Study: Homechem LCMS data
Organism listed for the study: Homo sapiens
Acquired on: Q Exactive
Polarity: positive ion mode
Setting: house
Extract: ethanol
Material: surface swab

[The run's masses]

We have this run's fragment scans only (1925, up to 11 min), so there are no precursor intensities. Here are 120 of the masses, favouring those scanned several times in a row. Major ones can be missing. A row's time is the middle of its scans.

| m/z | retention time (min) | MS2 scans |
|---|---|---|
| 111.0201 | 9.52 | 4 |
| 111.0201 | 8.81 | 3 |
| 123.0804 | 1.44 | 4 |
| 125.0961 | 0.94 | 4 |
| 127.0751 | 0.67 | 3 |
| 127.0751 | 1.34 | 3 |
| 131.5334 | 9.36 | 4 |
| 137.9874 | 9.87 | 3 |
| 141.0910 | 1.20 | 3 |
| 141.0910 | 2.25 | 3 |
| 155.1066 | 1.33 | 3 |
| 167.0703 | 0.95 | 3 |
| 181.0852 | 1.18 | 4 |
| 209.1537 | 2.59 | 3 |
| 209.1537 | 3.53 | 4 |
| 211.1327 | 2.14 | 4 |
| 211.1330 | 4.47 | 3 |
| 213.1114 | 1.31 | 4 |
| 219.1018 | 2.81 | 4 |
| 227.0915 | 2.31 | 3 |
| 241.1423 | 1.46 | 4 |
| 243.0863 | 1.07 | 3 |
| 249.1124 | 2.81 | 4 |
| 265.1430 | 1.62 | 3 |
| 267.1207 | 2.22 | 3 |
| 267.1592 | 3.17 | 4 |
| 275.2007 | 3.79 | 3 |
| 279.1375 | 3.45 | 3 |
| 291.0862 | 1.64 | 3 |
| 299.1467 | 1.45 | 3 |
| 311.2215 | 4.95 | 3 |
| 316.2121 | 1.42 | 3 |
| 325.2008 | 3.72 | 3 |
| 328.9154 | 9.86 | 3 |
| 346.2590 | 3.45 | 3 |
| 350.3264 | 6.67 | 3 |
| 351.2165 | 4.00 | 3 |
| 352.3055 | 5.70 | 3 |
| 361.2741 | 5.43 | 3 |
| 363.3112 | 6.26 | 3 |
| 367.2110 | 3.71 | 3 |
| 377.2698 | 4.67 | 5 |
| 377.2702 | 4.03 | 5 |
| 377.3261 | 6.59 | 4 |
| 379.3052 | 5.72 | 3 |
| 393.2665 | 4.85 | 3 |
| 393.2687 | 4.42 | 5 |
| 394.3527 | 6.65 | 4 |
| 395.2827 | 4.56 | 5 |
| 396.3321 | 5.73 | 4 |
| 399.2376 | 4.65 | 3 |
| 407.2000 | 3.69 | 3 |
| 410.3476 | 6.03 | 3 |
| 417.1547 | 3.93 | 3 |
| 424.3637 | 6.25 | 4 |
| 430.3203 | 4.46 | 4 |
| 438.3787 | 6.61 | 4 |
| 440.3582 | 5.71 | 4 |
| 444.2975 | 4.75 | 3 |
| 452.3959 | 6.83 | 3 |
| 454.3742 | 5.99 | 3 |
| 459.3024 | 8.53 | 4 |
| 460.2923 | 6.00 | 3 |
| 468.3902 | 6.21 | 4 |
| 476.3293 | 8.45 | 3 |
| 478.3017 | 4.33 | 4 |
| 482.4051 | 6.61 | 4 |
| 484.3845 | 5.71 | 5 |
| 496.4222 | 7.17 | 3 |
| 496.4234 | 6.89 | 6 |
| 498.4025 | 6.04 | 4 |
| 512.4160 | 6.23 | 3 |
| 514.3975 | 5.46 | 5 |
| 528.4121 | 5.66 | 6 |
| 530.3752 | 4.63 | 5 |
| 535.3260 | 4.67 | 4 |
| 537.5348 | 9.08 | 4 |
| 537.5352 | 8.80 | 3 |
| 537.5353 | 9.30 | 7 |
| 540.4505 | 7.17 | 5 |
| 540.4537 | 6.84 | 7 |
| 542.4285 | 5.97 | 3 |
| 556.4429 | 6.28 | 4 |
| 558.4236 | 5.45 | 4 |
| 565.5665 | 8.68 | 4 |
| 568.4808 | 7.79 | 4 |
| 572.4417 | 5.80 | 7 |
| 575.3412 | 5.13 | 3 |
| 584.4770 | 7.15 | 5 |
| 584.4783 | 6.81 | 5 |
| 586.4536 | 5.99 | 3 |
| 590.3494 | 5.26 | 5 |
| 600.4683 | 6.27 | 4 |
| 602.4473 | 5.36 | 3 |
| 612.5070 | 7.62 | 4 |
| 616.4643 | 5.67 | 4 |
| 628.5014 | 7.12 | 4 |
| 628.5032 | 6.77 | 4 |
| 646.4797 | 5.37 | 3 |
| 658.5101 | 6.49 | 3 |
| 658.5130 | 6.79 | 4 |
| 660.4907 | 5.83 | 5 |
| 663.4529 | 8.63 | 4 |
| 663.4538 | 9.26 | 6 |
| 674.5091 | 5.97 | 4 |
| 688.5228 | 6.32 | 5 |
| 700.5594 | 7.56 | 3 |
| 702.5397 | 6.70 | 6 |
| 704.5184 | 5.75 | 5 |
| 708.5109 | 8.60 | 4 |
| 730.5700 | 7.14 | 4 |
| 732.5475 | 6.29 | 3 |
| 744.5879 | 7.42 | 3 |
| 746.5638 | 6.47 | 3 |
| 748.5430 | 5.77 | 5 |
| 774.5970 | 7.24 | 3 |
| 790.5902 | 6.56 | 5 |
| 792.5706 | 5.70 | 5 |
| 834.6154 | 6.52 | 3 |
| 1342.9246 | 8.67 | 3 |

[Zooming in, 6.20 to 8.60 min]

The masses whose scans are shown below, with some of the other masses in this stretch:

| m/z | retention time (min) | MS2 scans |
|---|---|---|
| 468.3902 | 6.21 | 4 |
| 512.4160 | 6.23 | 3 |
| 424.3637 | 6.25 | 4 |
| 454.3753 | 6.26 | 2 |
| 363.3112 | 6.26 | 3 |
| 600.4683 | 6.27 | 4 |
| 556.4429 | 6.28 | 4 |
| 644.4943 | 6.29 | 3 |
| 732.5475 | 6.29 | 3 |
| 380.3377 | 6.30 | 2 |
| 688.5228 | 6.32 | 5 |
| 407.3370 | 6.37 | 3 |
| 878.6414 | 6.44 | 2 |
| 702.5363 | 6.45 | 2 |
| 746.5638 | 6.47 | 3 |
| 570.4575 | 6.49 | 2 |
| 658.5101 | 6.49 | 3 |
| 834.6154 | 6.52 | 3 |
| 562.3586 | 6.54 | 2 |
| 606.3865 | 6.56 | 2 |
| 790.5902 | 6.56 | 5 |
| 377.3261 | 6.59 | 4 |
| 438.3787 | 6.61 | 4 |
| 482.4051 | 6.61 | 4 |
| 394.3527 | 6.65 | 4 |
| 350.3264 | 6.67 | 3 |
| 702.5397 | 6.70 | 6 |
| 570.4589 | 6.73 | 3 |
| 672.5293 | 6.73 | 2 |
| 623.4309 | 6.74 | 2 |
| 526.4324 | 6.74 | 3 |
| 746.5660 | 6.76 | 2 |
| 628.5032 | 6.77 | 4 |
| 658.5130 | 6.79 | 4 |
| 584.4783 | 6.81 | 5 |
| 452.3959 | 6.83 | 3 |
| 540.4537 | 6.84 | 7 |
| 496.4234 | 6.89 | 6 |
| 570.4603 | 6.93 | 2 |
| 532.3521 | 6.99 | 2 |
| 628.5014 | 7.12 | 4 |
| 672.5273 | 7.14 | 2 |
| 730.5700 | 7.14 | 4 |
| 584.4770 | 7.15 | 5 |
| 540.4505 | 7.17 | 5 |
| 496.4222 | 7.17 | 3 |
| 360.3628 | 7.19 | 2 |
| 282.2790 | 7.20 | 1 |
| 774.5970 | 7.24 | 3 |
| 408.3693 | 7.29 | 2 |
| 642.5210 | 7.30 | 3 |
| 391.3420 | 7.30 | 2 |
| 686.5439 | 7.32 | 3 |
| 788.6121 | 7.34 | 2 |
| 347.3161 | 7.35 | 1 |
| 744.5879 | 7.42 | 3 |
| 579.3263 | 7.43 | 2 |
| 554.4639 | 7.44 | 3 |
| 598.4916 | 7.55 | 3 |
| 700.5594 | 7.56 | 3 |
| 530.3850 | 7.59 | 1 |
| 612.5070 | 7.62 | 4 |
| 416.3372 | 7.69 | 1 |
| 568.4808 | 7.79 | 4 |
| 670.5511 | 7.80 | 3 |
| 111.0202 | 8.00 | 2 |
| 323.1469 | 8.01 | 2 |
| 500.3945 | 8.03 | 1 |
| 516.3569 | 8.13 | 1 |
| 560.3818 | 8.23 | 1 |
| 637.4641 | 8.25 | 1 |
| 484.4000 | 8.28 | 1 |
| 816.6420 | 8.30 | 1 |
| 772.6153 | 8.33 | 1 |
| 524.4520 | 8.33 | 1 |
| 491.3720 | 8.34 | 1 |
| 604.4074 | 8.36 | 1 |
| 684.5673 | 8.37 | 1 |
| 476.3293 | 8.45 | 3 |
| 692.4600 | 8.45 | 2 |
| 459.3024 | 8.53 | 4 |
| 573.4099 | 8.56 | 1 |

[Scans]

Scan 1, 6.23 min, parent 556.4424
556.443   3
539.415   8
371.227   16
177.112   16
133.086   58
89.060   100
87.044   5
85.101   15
[M+NH4]+ of C28H58O9; probably Octaethylene glycol monododecyl ether, CCCCCCCCCCCCOCCOCCOCCOCCOCCOCCOCCOCCO or a near isomer. Confidence 0.73. Likely class: Organooxygen compounds.
Fragment ions:
  85.101 C6H13+
  87.044 C4H7O2+
  89.060 C4H9O2+
  133.086 C6H13O3+
  177.112 C8H17O4+
  371.227 C16H35O9+
  539.415 C28H59O9+ (loss of NH3)
  556.443 precursor

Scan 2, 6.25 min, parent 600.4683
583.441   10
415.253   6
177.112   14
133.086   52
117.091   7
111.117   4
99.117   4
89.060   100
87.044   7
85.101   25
[M+NH4]+ of C30H62O10; a weak lead is CCCCCCCCCCOCC(C)OCC(C)OCCOCCOCCOCCOCCOCCOCCO or something close to it. Confidence 0.51. Likely class: Organooxygen compounds.
Fragment ions:
  85.101 C6H13+
  87.044 C4H7O2+
  89.060 C4H9O2+
  111.117 C8H15+
  117.091 C6H13O2+
  133.086 C6H13O3+
  177.112 C8H17O4+
  415.253 C18H39O10+
  583.441 C30H63O10+ (loss of NH3)

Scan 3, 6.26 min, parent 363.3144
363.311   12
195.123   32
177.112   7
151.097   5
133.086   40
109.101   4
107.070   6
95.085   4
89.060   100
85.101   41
Low-mass fragments fit 151.097 C6H15O4+, 133.086 C6H13O3+, 107.070 C4H11O3+, 89.060 C4H9O2+, 85.101 C6H13+. Often a marker: 133.086 (polyethylene glycol unit), 89.060 (polyethylene glycol unit); isomers are possible.

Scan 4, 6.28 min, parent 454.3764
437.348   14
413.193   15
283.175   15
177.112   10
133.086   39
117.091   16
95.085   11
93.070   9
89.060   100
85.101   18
[M+NH4]+ of C23H48O7; a weak lead is CCCCCCCCCCCOCCOCCOCCOCCOCCOCCO or something close to it. Confidence 0.61. Likely class: Organooxygen compounds.
Fragment ions:
  85.101 C6H13+
  89.060 C4H9O2+
  93.070 C7H9+
  95.085 C7H11+
  117.091 C6H13O2+
  133.086 C6H13O3+
  177.112 C8H17O4+
  283.175 C12H27O7+
  437.348 C23H49O7+ (loss of NH3)

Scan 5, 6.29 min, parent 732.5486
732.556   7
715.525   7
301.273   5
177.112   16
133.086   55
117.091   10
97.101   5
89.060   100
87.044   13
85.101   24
[M+NH4]+ of C36H74O13; a weak lead is CCCCCCCCCCCCOCCOCCOCCOCCOCCOCCOCCOCCOCCOCCOCCOCCO or something close to it. Confidence 0.54.
Fragment ions:
  85.101 C6H13+
  87.044 C4H7O2+
  89.060 C4H9O2+
  97.101 C7H13+
  117.091 C6H13O2+
  133.086 C6H13O3+
  177.112 C8H17O4+
  301.273 C18H37O3+

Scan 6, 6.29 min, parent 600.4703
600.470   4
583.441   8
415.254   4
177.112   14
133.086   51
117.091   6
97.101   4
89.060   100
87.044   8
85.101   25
[M+NH4]+ of C30H62O10; a weak lead is CCCCCCCCCCOCC(C)OCC(C)OCCOCCOCCOCCOCCOCCOCCO or something close to it. Confidence 0.51.
Fragment ions:
  85.101 C6H13+
  87.044 C4H7O2+
  89.060 C4H9O2+
  117.091 C6H13O2+
  133.086 C6H13O3+
  177.112 C8H17O4+
  415.254 C18H39O10+
  583.441 C30H63O10+ (loss of NH3)
  600.470 precursor

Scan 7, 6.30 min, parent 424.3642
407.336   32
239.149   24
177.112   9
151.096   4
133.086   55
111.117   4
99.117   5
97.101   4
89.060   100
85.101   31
[M+NH4]+ of C22H46O6; probably Laureth-5, CCCCCCCCCCCCOCCOCCOCCOCCOCCO or a near isomer. Confidence 0.82. Likely class: Organooxygen compounds.
Fragment ions:
  85.101 C6H13+
  99.117 C7H15+
  111.117 C8H15+
  151.096 C6H15O4+
  239.149 C10H23O6+
  407.336 C22H47O6+ (loss of NH3)

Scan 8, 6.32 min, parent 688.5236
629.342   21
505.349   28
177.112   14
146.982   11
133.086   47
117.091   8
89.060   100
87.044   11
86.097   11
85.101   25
Low-mass fragments fit 133.086 C6H13O3+, 117.091 C6H13O2+, 89.060 C4H9O2+, 87.044 C4H7O2+, 86.097 C5H12N+, 85.101 C6H13+. Often a marker: 133.086 (polyethylene glycol unit), 89.060 (polyethylene glycol unit); isomers are possible.

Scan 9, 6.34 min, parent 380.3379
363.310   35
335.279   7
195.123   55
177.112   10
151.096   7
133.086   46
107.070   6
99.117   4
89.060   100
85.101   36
[M+NH4]+ of C20H42O5; probably 3,6,9,12-Tetraoxatetracosan-1-ol, CCCCCCCCCCCCOCCOCCOCCOCCO or a near isomer. Confidence 0.83. Likely class: Organooxygen compounds.
Fragment ions:
  85.101 C6H13+
  99.117 C7H15+
  107.070 C4H11O3+
  151.096 C6H15O4+
  195.123 C8H19O5+
  335.279 C18H39O5+ (loss of C2H7N)
  363.310 C20H43O5+ (loss of NH3)

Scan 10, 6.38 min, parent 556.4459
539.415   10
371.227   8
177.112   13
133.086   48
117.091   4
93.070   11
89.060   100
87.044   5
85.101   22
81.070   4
Low-mass fragments fit 133.086 C6H13O3+, 93.070 C7H9+, 89.060 C4H9O2+, 85.101 C6H13+. Often a marker: 133.086 (polyethylene glycol unit), 89.060 (polyethylene glycol unit); isomers are possible.

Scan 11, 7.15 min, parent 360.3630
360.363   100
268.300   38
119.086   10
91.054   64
[M]+ of C25H46N: Cetalkonium, CCCCCCCCCCCCCCCC[N+](C)(C)Cc1ccccc1, or an isomer much like it. Confidence 0.97.
Fragment ions:
  91.054 C7H7+
  119.086 C9H11+
  268.300 C18H38N+ (loss of C7H8)
  360.363 precursor

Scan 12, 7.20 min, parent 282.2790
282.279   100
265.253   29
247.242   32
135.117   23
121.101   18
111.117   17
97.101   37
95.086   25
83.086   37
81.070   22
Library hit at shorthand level: FA 18:1 amide | C18H35NO | [M+H]+.
Fragment ions:
  81.070 C6H9+
  83.086 C6H11+
  95.086 C7H11+
  97.101 C7H13+
  111.117 C8H15+
  121.101 C9H13+
  135.117 C10H15+
  247.242 C18H31+ (loss of H2O + NH3)
  265.253 C18H33O+ (loss of NH3)
  282.279 precursor

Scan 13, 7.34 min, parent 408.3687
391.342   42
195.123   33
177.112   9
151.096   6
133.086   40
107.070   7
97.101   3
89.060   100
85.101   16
[M+NH4]+ of C22H46O5; a weak lead is 2-[2-[2-(2-tetradecoxyethoxy)ethoxy]ethoxy]ethanol, CCCCCCCCCCCCCCOCCOCCOCCOCCO or something close to it. Confidence 0.69.
Fragment ions:
  85.101 C6H13+
  107.070 C4H11O3+
  151.096 C6H15O4+
  195.123 C8H19O5+
  391.342 C22H47O5+ (loss of NH3)

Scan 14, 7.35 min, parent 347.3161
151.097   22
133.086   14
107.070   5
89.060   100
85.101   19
C20H43O4+; most likely C20H42O4 as [M+H]+. No structure assigned. Confidence 0.99.
Ranked candidates for C20H42O4 [M+H]+:
  2-[2-(2-tetradecoxyethoxy)ethoxy]ethanol, CCCCCCCCCCCCCCOCCOCCOCCO (0.59)
  other (0.41)
Fragment ions:
  85.101 C6H13+
  107.070 C4H11O3+
  151.097 C6H15O4+

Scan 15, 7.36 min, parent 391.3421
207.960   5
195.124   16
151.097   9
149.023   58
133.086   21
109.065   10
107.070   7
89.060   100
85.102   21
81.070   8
Elutes with scan 13, and the two masses fit one molecule, C22H46O5, as [M+NH4]+ there and [M+H]+ here. So this ion is probably C22H47O5+.
Fragment ions:
  81.070 C6H9+
  85.102 C6H13+
  107.070 C4H11O3+
  109.065 C7H9O+
  151.097 C6H15O4+
  195.124 C8H19O5+

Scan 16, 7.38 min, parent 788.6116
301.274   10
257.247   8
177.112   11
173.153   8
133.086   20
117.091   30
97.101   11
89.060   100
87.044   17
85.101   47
C40H86NO13+; most likely C40H82O13 as [M+NH4]+. No structure assigned. Confidence 0.93. Likely class: Organooxygen compounds.
Fragment ions:
  85.101 C6H13+
  87.044 C4H7O2+
  89.060 C4H9O2+
  97.101 C7H13+
  117.091 C6H13O2+
  133.086 C6H13O3+
  173.153 C10H21O2+
  177.112 C8H17O4+
  257.247 C16H33O2+
  301.274 C18H37O3+

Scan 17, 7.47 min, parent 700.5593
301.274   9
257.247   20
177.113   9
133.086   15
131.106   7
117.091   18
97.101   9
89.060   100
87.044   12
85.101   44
C36H78NO11+; most likely C36H74O11 as [M+NH4]+. No structure assigned. Confidence 0.93. Likely class: Organooxygen compounds.
Ranked candidates for C36H74O11 [M+NH4]+:
  CCCCCCCCCCCCCCCCOCCOCCOCCOCCOCCOCCOCCOCCOCCOCCO (0.50)
  other (0.50)
Fragment ions:
  85.101 C6H13+
  87.044 C4H7O2+
  89.060 C4H9O2+
  97.101 C7H13+
  117.091 C6H13O2+
  131.106 C7H15O2+
  133.086 C6H13O3+
  177.113 C8H17O4+
  257.247 C16H33O2+
  301.274 C18H37O3+

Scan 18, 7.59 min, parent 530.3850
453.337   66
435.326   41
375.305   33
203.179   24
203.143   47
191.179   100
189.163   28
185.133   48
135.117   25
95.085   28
C32H52NO5+; most likely C32H48O5 as [M+NH4]+. No structure assigned. Confidence 0.98.
Fragment ions:
  95.085 C7H11+
  135.117 C10H15+
  185.133 C14H17+
  189.163 C14H21+
  191.179 C14H23+
  203.143 C14H19O+
  203.179 C15H23+
  435.326 C30H43O2+
  453.337 C30H45O3+ (loss of C2H7NO2)

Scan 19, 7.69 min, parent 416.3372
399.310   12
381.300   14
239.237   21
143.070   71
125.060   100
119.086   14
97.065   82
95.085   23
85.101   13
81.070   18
Ion formula C23H46NO5+; adduct and structure open. Confidence 1.00. Likely class: Fatty Acyls.
Fragment ions:
  81.070 C6H9+
  85.101 C6H13+
  95.085 C7H11+
  97.065 C6H9O+
  119.086 C9H11+
  125.060 C7H9O2+
  143.070 C7H11O3+
  239.237 C16H31O+
  381.300 C23H41O4+ (loss of H2O + NH3)
  399.310 C23H43O5+ (loss of NH3)

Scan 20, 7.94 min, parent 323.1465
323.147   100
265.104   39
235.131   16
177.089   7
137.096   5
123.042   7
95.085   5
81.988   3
C15H24NaO6+; most likely C15H24O6 as [M+Na]+. No structure assigned. Confidence 0.96.
Fragment ions:
  95.085 C7H11+
  123.042 C5H8NaO2+
  137.096 C9H13O+
  177.089 C9H14NaO2+
  235.131 C12H20NaO3+ (loss of C3H4O3)
  265.104 C12H18NaO5+ (loss of C3H6O)
  323.147 precursor

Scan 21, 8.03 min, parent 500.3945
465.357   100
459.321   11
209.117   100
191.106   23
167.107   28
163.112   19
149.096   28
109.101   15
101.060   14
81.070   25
C28H54NO6+; most likely C28H50O6 as [M+NH4]+. No structure assigned. Confidence 0.99.
Fragment ions:
  81.070 C6H9+
  101.060 C5H9O2+
  109.101 C8H13+
  149.096 C10H13O+
  163.112 C11H15O+
  167.107 C10H15O2+
  191.106 C12H15O2+
  209.117 C12H17O3+
  465.357 C28H49O5+ (loss of H2O + NH3)

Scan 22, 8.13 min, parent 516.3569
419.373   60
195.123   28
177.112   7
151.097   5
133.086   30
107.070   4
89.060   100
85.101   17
[M+NH4]+ of C24H50O8S; a weak lead is CCCCCCCCCCCCCCCCOCCOCCOCCOCCOS(=O)(=O)O or something close to it. Confidence 0.66.
Fragment ions:
  85.101 C6H13+
  89.060 C4H9O2+
  107.070 C4H11O3+
  133.086 C6H13O3+
  151.097 C6H15O4+
  177.112 C8H17O4+
  195.123 C8H19O5+
  419.373 C24H51O5+ (loss of H3NO3S)

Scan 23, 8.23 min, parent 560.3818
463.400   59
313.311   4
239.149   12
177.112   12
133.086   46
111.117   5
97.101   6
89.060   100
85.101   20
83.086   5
[M+NH4]+ of C26H54O9S; a weak lead is CCCCCCCCCCCCCCCCOCCOCCOCCOCCOCCOS(=O)(=O)O or something close to it. Confidence 0.52.
Fragment ions:
  83.086 C6H11+
  85.101 C6H13+
  89.060 C4H9O2+
  97.101 C7H13+
  111.117 C8H15+
  133.086 C6H13O3+
  177.112 C8H17O4+
  239.149 C10H23O6+
  313.311 C20H41O2+
  463.400 C26H55O6+ (loss of H3NO3S)

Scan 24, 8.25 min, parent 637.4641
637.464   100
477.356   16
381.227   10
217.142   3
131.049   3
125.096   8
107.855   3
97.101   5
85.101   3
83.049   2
Ion formula probably C35H66NaO8+.
Fragment ions:
  83.049 C5H7O+
  85.101 C6H13+
  97.101 C7H13+
  125.096 C8H13O+
  131.049 C9H7O+
  477.356 C27H50NaO5+
  637.464 precursor

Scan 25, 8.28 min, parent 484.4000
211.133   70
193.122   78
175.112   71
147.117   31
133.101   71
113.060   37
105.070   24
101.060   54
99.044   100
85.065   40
Ion formula C28H54NO5+; adduct and structure open. Confidence 0.96.
Fragment ions:
  85.065 C5H9O+
  99.044 C5H7O2+
  101.060 C5H9O2+
  105.070 C8H9+
  113.060 C6H9O2+
  133.101 C10H13+
  147.117 C11H15+
  175.112 C12H15O+
  193.122 C12H17O2+
  211.133 C12H19O3+

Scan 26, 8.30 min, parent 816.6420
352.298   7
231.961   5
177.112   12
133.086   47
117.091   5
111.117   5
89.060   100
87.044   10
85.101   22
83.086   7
C42H90NO13+; most likely C42H86O13 as [M+NH4]+. No structure assigned. Confidence 0.95.
Fragment ions:
  83.086 C6H11+
  85.101 C6H13+
  87.044 C4H7O2+
  89.060 C4H9O2+
  111.117 C8H15+
  117.091 C6H13O2+
  133.086 C6H13O3+
  177.112 C8H17O4+
  352.298 C25H38N+

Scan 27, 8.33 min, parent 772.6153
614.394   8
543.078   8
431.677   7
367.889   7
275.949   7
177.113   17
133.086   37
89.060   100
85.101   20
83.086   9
[M+NH4]+ of C40H82O12; a weak lead is CCCCCCCCCCCCCCCCCCOCCOCCOCCOCCOCCOCCOCCOCCOCCOCCOCCO or something close to it. Confidence 0.54. Likely class: Organooxygen compounds.
Fragment ions:
  83.086 C6H11+
  85.101 C6H13+
  89.060 C4H9O2+
  133.086 C6H13O3+
  177.113 C8H17O4+

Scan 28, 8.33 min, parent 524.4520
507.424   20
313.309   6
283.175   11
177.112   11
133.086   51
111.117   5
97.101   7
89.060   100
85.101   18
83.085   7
[M+NH4]+ of C28H58O7; a weak lead is CCCCCCCCCCCCCCCCOCCOCCOCCOCCOCCOCCO or something close to it. Confidence 0.57. Likely class: Organooxygen compounds.
Fragment ions:
  83.085 C6H11+
  85.101 C6H13+
  97.101 C7H13+
  111.117 C8H15+
  283.175 C12H27O7+
  507.424 C28H59O7+ (loss of NH3)

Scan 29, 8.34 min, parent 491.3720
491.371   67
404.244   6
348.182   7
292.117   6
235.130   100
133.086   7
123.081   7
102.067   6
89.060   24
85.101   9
Ion formula probably C28H52NaO5+. This scan alone may not settle the call. Confidence 0.67.
Fragment ions:
  85.101 C6H13+
  123.081 C8H11O+
  235.130 C12H20NaO3+
  491.371 precursor

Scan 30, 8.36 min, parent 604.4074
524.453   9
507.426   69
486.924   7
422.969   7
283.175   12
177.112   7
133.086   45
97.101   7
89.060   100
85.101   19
[M+NH4]+ of C28H58O10S; a weak lead is CCCCCCCCCCCCCCCCOCCOCCOCCOCCOCCOCCOS(=O)(=O)O or something close to it. Confidence 0.69. Likely class: Organic sulfuric acids and derivatives.
Fragment ions:
  85.101 C6H13+
  89.060 C4H9O2+
  97.101 C7H13+
  133.086 C6H13O3+
  177.112 C8H17O4+
  283.175 C12H27O7+
  507.426 C28H59O7+ (loss of H3NO3S)

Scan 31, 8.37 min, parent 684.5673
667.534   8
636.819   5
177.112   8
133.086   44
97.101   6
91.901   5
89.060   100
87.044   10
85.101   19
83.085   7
Low-mass fragments fit 133.086 C6H13O3+, 97.101 C7H13+, 89.060 C4H9O2+, 87.044 C4H7O2+, 85.101 C6H13+, 83.085 C6H11+. Often a marker: 133.086 (polyethylene glycol unit), 89.060 (polyethylene glycol unit); isomers are possible.

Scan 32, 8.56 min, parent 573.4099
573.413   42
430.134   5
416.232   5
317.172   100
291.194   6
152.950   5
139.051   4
C33H58NaO6+; most likely C33H58O6 as [M+Na]+. No structure assigned. Another ion of the same compound would help confirm this. Confidence 0.86.
Fragment ions:
  291.194 C16H28NaO3+
  317.172 C17H26NaO4+
  573.413 precursor

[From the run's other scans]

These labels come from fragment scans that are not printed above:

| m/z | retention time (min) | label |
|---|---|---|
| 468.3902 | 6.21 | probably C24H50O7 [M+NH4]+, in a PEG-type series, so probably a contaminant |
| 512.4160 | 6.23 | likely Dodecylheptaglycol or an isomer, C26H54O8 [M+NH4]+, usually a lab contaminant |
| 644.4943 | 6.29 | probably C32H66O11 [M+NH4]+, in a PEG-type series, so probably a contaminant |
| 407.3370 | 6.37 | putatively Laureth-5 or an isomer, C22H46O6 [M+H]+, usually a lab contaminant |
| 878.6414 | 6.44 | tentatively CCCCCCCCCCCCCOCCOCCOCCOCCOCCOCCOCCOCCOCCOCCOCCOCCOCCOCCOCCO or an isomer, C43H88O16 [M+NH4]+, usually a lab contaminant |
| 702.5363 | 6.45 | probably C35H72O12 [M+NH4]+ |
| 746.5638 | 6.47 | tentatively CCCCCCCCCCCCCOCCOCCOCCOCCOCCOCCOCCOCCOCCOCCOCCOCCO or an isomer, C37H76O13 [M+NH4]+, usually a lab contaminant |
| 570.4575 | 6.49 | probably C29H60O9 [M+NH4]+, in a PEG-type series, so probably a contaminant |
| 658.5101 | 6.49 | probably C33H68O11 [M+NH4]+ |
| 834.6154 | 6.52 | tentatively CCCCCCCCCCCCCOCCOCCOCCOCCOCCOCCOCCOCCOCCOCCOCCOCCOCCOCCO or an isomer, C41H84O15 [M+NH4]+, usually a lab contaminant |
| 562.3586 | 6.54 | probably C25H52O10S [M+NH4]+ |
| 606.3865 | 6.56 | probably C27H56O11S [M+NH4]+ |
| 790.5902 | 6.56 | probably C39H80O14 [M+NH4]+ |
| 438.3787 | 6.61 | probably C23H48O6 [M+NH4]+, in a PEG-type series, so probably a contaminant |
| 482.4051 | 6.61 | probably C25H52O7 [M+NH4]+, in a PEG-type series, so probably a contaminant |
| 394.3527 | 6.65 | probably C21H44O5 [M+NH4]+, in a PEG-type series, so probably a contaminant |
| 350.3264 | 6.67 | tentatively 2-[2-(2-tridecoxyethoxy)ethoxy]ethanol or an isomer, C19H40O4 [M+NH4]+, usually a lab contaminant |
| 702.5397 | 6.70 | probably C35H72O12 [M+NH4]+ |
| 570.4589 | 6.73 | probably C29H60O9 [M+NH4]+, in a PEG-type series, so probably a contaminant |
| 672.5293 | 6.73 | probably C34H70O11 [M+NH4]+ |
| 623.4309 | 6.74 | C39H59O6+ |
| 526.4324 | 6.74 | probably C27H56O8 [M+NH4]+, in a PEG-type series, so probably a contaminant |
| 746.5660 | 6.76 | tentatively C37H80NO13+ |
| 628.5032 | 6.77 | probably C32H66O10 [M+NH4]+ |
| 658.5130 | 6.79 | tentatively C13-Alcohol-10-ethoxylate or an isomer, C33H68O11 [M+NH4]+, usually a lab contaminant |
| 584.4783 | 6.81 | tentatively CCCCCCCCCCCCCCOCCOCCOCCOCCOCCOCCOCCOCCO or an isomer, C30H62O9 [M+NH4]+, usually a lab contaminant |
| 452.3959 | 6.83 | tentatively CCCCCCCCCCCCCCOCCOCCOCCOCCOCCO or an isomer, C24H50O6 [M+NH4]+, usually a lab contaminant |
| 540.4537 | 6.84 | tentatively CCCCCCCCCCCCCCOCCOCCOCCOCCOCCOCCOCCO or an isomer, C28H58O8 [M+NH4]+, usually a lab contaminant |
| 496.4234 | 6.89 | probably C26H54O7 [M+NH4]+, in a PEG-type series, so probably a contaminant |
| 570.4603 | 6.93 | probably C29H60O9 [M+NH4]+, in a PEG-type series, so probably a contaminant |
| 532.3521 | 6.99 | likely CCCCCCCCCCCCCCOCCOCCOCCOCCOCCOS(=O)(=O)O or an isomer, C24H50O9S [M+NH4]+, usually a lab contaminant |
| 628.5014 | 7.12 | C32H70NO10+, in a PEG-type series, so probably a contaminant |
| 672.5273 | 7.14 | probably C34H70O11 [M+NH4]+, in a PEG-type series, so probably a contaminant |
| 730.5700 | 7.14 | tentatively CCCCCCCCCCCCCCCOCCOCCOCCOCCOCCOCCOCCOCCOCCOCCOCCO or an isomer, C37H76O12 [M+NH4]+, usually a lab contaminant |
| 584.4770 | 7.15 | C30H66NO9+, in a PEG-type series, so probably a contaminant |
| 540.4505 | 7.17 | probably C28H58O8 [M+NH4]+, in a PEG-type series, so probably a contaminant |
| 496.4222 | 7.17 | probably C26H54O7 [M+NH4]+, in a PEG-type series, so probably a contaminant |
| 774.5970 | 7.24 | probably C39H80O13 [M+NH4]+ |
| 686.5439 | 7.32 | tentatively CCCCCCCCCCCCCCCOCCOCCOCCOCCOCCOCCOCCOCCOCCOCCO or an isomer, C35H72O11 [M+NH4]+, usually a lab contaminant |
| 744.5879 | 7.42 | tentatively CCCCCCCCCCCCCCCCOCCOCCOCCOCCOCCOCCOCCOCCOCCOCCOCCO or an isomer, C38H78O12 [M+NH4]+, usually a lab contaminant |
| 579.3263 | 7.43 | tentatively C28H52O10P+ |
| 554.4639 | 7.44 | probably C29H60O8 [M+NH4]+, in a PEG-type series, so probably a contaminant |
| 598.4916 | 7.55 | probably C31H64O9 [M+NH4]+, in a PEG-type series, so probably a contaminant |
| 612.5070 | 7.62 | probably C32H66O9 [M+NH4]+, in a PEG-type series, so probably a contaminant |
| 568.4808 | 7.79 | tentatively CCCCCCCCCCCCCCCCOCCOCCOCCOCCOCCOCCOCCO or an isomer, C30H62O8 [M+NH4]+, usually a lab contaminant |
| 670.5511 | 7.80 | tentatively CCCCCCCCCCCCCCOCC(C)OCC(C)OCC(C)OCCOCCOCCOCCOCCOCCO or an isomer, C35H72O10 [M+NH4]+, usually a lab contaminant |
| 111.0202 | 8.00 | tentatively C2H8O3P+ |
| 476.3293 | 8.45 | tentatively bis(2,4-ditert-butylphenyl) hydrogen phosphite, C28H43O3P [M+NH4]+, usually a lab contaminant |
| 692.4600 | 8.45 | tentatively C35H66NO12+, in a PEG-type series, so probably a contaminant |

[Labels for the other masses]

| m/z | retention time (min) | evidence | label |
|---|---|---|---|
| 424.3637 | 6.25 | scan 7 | likely Laureth-5 or an isomer, C22H46O6 [M+NH4]+, usually a lab contaminant |
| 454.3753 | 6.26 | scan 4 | tentatively CCCCCCCCCCCOCCOCCOCCOCCOCCOCCO or an isomer, C23H48O7 [M+NH4]+, usually a lab contaminant |
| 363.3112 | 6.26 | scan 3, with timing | probably [M+H]+ of the molecule that gives 380.3377 (likely 3,6,9,12-Tetraoxatetracosan-1-ol or an isomer), usually a lab contaminant |
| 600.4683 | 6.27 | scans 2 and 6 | tentatively CCCCCCCCCCOCC(C)OCC(C)OCCOCCOCCOCCOCCOCCOCCO or an isomer, C30H62O10 [M+NH4]+, usually a lab contaminant |
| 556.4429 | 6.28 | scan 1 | likely Octaethylene glycol monododecyl ether or an isomer, C28H58O9 [M+NH4]+, usually a lab contaminant |
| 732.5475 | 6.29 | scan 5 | tentatively CCCCCCCCCCCCOCCOCCOCCOCCOCCOCCOCCOCCOCCOCCOCCOCCO or an isomer, C36H74O13 [M+NH4]+, usually a lab contaminant |
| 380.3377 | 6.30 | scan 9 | likely 3,6,9,12-Tetraoxatetracosan-1-ol or an isomer, C20H42O5 [M+NH4]+, usually a lab contaminant |
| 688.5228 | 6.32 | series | likely a PEG-type polymer or detergent, one of a series 44.026 Da apart in neutral mass |
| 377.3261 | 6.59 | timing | probably [M+H]+ of the molecule that gives 394.3527 (C21H44O5), in a PEG-type series, so probably a contaminant |
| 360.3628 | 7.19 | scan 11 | Cetalkonium or an isomer, C25H46N [M]+, usually a lab contaminant |
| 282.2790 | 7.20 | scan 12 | putatively FA 18:1 amide, C18H35NO [M+H]+, usually a lab contaminant |
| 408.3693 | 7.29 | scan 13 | tentatively 2-[2-[2-(2-tetradecoxyethoxy)ethoxy]ethoxy]ethanol or an isomer, C22H46O5 [M+NH4]+, usually a lab contaminant |
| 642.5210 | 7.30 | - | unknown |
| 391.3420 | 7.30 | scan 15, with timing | probably [M+H]+ of the molecule that gives 408.3693 (C22H46O5), usually a lab contaminant |
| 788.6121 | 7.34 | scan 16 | probably C40H82O13 [M+NH4]+, in a PEG-type series, so probably a contaminant |
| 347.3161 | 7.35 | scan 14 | probably C20H42O4 [M+H]+ |
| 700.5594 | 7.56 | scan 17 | probably C36H74O11 [M+NH4]+, in a PEG-type series, so probably a contaminant |
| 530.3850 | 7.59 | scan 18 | probably C32H48O5 [M+NH4]+ |
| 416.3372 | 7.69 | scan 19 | C23H46NO5+ |
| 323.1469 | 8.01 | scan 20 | probably C15H24O6 [M+Na]+ |
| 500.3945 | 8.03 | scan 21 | probably C28H50O6 [M+NH4]+ |
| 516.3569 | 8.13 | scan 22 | tentatively CCCCCCCCCCCCCCCCOCCOCCOCCOCCOS(=O)(=O)O or an isomer, C24H50O8S [M+NH4]+, usually a lab contaminant |
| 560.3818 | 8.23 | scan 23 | tentatively CCCCCCCCCCCCCCCCOCCOCCOCCOCCOCCOS(=O)(=O)O or an isomer, C26H54O9S [M+NH4]+, usually a lab contaminant |
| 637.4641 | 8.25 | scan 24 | tentatively C35H66NaO8+ |
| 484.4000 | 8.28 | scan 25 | C28H54NO5+ |
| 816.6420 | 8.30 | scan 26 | probably C42H86O13 [M+NH4]+ |
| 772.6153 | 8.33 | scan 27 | tentatively CCCCCCCCCCCCCCCCCCOCCOCCOCCOCCOCCOCCOCCOCCOCCOCCOCCO or an isomer, C40H82O12 [M+NH4]+, usually a lab contaminant |
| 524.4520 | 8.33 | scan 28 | tentatively CCCCCCCCCCCCCCCCOCCOCCOCCOCCOCCOCCO or an isomer, C28H58O7 [M+NH4]+, usually a lab contaminant |
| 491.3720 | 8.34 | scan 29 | tentatively C28H52NaO5+ |
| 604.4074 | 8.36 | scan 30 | tentatively CCCCCCCCCCCCCCCCOCCOCCOCCOCCOCCOCCOS(=O)(=O)O or an isomer, C28H58O10S [M+NH4]+, usually a lab contaminant |
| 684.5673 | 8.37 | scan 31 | unknown |
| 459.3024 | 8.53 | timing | probably [M+H]+ of the molecule that gives 476.3293 (C28H43O3P), usually a lab contaminant |
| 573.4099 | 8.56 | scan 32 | probably C33H58O6 [M+Na]+ |

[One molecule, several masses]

- At 6.30 min, 2 masses probably come from one molecule, likely 3,6,9,12-Tetraoxatetracosan-1-ol or an isomer (C20H42O5), usually a lab contaminant: 380.3377 [M+NH4]+ and 363.3112 [M+H]+.
- At 6.65 min, 2 masses probably come from one molecule, C21H44O5, in a PEG-type series, so probably a contaminant: 394.3527 [M+NH4]+ and 377.3261 [M+H]+.
- At 7.29 min, 2 masses probably come from one molecule, tentatively 2-[2-[2-(2-tetradecoxyethoxy)ethoxy]ethoxy]ethanol or an isomer (C22H46O5), usually a lab contaminant: 408.3693 [M+NH4]+ and 391.3420 [M+H]+.
- At 8.45 min, 2 masses probably come from one molecule, tentatively bis(2,4-ditert-butylphenyl) hydrogen phosphite (C28H43O3P), usually a lab contaminant: 476.3293 [M+NH4]+ and 459.3024 [M+H]+.